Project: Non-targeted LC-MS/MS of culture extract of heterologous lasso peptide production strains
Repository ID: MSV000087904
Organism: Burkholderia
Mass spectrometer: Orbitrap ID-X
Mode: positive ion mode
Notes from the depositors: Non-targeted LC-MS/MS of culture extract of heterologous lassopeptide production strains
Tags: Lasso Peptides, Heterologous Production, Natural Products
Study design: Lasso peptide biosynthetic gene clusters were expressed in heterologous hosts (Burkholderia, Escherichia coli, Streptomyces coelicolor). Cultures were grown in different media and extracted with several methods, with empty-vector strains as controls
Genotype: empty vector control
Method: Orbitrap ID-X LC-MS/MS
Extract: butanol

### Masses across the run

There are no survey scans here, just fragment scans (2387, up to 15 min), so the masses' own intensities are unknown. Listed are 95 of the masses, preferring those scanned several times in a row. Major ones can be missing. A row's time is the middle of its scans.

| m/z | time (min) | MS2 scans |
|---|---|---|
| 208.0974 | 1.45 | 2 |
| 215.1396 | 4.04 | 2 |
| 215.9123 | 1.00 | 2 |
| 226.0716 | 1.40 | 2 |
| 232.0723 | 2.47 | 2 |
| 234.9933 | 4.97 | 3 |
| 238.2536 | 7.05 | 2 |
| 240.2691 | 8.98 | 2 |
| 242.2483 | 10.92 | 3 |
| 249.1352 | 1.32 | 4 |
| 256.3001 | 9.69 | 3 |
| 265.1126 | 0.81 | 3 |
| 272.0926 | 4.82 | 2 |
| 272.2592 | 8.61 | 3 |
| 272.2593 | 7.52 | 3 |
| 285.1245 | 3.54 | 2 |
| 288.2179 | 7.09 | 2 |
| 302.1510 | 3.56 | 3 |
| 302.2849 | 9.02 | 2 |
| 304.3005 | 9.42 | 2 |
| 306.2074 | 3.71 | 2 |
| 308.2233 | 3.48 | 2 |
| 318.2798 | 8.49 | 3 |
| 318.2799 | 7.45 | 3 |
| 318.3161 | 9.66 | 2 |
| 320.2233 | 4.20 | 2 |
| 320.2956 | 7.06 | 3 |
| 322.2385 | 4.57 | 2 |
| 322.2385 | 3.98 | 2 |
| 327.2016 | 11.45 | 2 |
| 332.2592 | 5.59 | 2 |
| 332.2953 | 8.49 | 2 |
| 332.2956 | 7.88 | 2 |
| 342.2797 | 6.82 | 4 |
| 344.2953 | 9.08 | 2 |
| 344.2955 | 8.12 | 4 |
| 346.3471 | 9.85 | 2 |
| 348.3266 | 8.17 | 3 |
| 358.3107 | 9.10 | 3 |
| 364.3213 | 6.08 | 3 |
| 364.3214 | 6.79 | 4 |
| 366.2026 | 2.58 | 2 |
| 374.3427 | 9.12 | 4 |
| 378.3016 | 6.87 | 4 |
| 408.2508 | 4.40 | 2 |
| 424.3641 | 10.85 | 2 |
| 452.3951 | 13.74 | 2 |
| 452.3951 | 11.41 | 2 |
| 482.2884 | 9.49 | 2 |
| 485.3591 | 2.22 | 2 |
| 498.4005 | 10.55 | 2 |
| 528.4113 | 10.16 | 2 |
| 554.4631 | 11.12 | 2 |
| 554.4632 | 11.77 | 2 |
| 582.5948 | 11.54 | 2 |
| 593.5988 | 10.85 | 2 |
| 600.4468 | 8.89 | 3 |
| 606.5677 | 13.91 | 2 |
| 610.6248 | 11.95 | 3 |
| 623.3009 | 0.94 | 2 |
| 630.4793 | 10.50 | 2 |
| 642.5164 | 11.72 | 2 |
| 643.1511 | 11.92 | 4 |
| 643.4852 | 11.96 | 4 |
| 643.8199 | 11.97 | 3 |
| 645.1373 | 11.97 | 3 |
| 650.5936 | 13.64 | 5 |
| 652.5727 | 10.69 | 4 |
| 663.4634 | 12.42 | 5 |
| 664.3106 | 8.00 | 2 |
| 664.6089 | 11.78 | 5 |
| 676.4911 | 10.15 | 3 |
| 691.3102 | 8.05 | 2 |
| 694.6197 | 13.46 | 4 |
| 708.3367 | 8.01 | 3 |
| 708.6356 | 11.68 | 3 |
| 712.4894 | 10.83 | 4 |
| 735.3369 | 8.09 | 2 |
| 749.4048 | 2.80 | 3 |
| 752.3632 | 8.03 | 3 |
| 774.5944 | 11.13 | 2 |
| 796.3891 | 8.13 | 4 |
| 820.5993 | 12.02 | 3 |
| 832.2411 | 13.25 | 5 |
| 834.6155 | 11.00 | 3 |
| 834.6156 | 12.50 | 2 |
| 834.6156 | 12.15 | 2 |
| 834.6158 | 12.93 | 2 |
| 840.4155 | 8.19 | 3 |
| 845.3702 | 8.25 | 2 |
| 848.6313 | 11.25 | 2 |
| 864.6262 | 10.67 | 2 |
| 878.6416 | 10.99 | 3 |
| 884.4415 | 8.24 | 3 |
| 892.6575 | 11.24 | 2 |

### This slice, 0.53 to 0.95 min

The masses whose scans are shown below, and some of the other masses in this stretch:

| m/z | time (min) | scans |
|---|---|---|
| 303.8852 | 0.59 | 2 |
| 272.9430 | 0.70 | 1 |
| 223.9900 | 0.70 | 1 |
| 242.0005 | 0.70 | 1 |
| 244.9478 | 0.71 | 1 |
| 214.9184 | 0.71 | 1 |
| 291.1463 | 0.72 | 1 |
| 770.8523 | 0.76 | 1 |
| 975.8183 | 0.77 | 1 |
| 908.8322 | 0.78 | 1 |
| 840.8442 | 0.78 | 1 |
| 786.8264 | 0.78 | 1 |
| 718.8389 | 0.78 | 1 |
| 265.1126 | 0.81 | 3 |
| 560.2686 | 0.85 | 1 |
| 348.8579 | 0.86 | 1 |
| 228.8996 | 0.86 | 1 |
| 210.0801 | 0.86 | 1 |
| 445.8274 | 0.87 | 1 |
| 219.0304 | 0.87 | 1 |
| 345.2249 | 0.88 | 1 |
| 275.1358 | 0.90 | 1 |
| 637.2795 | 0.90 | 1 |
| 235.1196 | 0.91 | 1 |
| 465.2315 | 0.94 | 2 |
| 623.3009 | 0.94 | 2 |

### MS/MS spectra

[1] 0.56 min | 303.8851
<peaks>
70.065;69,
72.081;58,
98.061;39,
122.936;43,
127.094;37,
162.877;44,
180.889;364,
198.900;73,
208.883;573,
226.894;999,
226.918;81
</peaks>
Reads as inorganic or metal-containing ion. Estimated probability 0.80.

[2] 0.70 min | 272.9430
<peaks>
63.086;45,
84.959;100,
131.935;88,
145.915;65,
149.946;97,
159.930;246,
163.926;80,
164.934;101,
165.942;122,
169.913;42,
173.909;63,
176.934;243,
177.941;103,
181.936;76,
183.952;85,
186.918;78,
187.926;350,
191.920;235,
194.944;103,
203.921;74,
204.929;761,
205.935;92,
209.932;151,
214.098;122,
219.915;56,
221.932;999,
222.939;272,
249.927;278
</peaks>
Reads as inorganic or metal-containing ion. Estimated probability 0.80.

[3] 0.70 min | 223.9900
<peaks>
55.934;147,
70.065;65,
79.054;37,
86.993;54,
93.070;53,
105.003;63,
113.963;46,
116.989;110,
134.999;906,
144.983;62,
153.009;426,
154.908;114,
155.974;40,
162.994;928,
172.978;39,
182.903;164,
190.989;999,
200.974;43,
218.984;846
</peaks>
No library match. Formula: undetermined.

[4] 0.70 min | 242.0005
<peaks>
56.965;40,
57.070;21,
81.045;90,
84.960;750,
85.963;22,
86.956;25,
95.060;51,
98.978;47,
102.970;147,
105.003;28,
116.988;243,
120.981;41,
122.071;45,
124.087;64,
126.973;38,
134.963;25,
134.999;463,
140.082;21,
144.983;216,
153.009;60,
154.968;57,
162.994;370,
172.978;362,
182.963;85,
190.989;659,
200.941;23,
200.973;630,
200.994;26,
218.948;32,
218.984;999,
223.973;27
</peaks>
Best ion formula, uncertain: C13H5ClNO2+. Another ion of the same compound would help confirm this.

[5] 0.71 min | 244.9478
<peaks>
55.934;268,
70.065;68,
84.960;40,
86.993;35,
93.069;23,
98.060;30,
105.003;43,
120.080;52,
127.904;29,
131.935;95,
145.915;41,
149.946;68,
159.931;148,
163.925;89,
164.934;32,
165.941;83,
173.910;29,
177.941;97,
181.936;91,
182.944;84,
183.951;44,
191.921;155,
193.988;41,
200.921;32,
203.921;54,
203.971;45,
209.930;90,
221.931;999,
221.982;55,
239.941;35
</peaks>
Reads as inorganic or metal-containing ion. Estimated probability 0.80.

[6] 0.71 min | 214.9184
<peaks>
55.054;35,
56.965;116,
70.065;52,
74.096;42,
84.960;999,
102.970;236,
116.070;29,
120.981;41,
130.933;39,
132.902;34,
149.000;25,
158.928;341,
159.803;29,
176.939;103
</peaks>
Reads as inorganic or metal-containing ion. Estimated probability 0.80.

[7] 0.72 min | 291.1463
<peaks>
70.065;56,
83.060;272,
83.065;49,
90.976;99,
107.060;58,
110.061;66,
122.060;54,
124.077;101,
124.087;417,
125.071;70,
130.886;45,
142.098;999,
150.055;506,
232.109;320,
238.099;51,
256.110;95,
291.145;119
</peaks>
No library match. Tentative formulas, best first: C14H19N4O3+, score 0.09. Fragments with one fitting formula: 125.071 C6H9N2O+, 124.087 C6H10N3+, 122.060 C7H8NO+, 83.060 C4H7N2+, 70.065 C4H8N+.

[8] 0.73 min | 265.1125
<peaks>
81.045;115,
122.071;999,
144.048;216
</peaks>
Ion formula C12H17N4OS+; adduct and structure open. Estimated probability 1.00. Class: Diazines.
Assigned peaks:
144.048 C6H10NOS+
122.071 C6H8N3+
81.045 C4H5N2+

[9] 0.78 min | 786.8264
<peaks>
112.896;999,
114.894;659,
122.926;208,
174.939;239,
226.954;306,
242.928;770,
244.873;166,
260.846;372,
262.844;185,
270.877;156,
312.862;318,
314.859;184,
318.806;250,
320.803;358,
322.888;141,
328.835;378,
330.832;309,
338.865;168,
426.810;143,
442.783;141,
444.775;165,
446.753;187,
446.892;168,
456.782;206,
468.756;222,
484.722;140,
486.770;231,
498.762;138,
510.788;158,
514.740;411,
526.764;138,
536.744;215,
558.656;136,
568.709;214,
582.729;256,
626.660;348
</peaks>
Reads as salt cluster ion (C11H7O18F6Na9K+). This scan alone may not settle the call. Estimated probability 0.89.

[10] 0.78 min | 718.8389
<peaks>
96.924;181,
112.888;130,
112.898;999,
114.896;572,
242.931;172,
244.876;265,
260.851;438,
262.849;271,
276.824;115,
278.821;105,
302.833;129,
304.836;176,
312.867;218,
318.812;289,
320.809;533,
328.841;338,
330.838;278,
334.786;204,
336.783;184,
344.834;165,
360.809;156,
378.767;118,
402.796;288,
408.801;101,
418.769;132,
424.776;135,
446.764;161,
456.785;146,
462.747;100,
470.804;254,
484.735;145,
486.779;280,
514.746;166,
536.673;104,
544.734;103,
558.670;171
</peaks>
Reads as salt cluster ion (C10H10O20Na10K+). This scan alone may not settle the call. Estimated probability 0.81.

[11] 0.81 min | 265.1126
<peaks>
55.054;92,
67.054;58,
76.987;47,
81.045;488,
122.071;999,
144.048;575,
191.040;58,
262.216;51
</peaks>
Ion formula C12H17N4OS+; adduct and structure open. Estimated probability 1.00. Class: Diazines.
Assigned peaks:
144.048 C6H10NOS+
122.071 C6H8N3+
81.045 C4H5N2+
67.054 C5H7+
55.054 C4H7+

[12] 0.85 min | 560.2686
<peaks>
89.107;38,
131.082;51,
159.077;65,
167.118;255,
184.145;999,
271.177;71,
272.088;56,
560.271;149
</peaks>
Best ion formula, uncertain: C22H38N7O10+. Estimated probability 0.79.
Assigned peaks:
560.271 C22H38N7O10+ (precursor)
271.177 C12H23N4O3+
184.145 C9H18N3O+
167.118 C9H15N2O+
159.077 C6H11N2O3+
131.082 C5H11N2O2+

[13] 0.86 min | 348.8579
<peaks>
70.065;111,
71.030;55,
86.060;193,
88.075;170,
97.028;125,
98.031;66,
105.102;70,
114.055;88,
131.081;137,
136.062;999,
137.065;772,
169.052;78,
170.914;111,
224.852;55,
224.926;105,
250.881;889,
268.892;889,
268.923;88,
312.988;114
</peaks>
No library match. Formula: undetermined. Losses from the precursor: H3PO4 to 250.881. Fragments with one fitting formula: 136.062 C5H6N5+, 131.081 C5H11N2O2+, 114.055 C5H8NO2+, 105.102 C4H13N2O+, 97.028 C5H5O2+, 88.075 C4H10NO+, 86.060 C4H8NO+, 70.065 C4H8N+. Often a marker: 136.062 (protonated adenine); isomers are possible.

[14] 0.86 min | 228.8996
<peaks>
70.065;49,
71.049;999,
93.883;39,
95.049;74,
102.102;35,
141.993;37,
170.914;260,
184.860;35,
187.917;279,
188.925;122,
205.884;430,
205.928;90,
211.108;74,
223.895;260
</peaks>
Reads as inorganic or metal-containing ion. Estimated probability 0.65.

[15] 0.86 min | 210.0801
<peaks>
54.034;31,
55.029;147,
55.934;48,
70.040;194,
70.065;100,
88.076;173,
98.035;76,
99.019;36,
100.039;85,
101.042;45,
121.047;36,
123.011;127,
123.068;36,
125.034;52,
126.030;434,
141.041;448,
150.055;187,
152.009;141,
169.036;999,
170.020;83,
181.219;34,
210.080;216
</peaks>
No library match. Formula: undetermined. Fragments with one fitting formula: 88.076 C4H10NO+, 70.065 C4H8N+, 70.040 C2H4N3+, 55.029 C2H3N2+.

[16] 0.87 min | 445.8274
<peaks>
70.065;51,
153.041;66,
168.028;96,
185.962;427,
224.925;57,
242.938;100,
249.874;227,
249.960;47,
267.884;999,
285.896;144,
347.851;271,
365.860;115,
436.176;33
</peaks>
Reads as inorganic or metal-containing ion. Estimated probability 0.80.

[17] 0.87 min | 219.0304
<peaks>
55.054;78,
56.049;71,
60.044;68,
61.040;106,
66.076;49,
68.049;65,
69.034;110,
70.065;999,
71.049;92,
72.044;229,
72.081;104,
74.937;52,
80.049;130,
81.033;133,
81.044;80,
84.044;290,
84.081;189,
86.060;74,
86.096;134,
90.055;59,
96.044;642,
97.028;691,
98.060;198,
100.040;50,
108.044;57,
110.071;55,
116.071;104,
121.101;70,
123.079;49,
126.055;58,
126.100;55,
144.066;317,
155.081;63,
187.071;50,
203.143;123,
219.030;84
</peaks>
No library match. Formula: undetermined. Fragments with one fitting formula: 144.066 C6H10NO3+, 97.028 C5H5O2+, 81.044 C4H5N2+, 81.033 C5H5O+, 80.049 C5H6N+, 71.049 C4H7O+, 69.034 C4H5O+, 55.054 C4H7+.

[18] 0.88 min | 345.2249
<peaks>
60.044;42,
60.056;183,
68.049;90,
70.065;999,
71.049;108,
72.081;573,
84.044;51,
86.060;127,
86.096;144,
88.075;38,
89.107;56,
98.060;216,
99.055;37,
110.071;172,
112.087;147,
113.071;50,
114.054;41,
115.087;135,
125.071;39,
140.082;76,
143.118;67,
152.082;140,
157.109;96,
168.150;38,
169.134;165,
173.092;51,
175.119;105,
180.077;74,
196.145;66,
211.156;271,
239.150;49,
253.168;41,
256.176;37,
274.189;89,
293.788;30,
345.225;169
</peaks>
Likely formula C14H28N6O4 ([M+H]+, ion C14H29N6O4+). Estimated probability 0.92.
Assigned peaks:
345.225 C14H29N6O4+ (precursor)
239.150 C11H19N4O2+
211.156 C10H19N4O+
196.145 C10H18N3O+
180.077 C8H10N3O2+
175.119 C6H15N4O2+
173.092 C7H13N2O3+
169.134 C9H17N2O+
157.109 C6H13N4O+
152.082 C7H10N3O+
143.118 C7H15N2O+
140.082 C6H10N3O+
115.087 C5H11N2O+
114.054 C5H8NO2+
113.071 C5H9N2O+
112.087 C5H10N3+
110.071 C5H8N3+
98.060 C5H8NO+
89.107 C4H13N2+
86.096 C5H12N+
86.060 C4H8NO+
84.044 C4H6NO+
72.081 C4H10N+
71.049 C4H7O+
70.065 C4H8N+
68.049 C4H6N+
60.044 C2H6NO+
Structure candidates for C14H28N6O4 [M+H]+, most likely first:
Arg-Val-Ala, CC(NC(=O)C(NC(=O)C(N)CCCN=C(N)N)C(C)C)C(=O)O, p=49%
something else, p=51%

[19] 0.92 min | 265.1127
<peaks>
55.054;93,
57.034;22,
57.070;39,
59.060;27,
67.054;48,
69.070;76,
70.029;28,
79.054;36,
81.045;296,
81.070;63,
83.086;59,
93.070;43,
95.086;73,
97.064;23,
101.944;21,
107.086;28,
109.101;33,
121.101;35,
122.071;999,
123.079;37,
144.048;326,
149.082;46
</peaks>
Ion formula C12H17N4OS+; adduct and structure open. Estimated probability 1.00. Class: Diazines.
Assigned peaks:
149.082 C7H9N4+
144.048 C6H10NOS+
122.071 C6H8N3+
95.086 C7H11+
93.070 C7H9+
83.086 C6H11+
81.070 C6H9+
81.045 C4H5N2+
69.070 C5H9+
67.054 C5H7+
55.054 C4H7+

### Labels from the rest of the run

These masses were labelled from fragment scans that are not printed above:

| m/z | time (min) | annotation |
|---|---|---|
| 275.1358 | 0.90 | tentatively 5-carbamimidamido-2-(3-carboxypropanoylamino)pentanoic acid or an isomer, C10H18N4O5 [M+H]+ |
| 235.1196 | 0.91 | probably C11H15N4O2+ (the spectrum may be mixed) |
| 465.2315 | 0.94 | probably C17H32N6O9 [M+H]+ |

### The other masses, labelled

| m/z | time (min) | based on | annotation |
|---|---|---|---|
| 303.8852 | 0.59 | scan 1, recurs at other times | probably an inorganic or metal-containing ion (perhaps background, or a peak's tail) |
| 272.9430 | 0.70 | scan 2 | probably an inorganic or metal-containing ion |
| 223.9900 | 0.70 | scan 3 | unlabelled |
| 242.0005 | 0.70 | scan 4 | tentatively C13H5ClNO2+ |
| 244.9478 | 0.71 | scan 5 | probably an inorganic or metal-containing ion |
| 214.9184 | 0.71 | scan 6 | probably an inorganic or metal-containing ion |
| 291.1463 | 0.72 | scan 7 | unlabelled |
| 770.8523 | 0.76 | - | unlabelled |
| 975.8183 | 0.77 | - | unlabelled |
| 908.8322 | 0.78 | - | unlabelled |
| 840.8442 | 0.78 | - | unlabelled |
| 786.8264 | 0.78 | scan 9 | probably a salt cluster ion |
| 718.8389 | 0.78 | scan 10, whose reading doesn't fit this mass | unlabelled |
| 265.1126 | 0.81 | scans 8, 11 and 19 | C12H17N4OS+ |
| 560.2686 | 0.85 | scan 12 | tentatively C22H38N7O10+ |
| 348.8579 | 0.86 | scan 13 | unlabelled |
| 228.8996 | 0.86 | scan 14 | probably an inorganic or metal-containing ion |
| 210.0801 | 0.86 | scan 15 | unlabelled |
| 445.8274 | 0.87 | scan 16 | probably an inorganic or metal-containing ion |
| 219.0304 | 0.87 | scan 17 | unlabelled |
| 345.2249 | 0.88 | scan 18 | probably C14H28N6O4 [M+H]+ |
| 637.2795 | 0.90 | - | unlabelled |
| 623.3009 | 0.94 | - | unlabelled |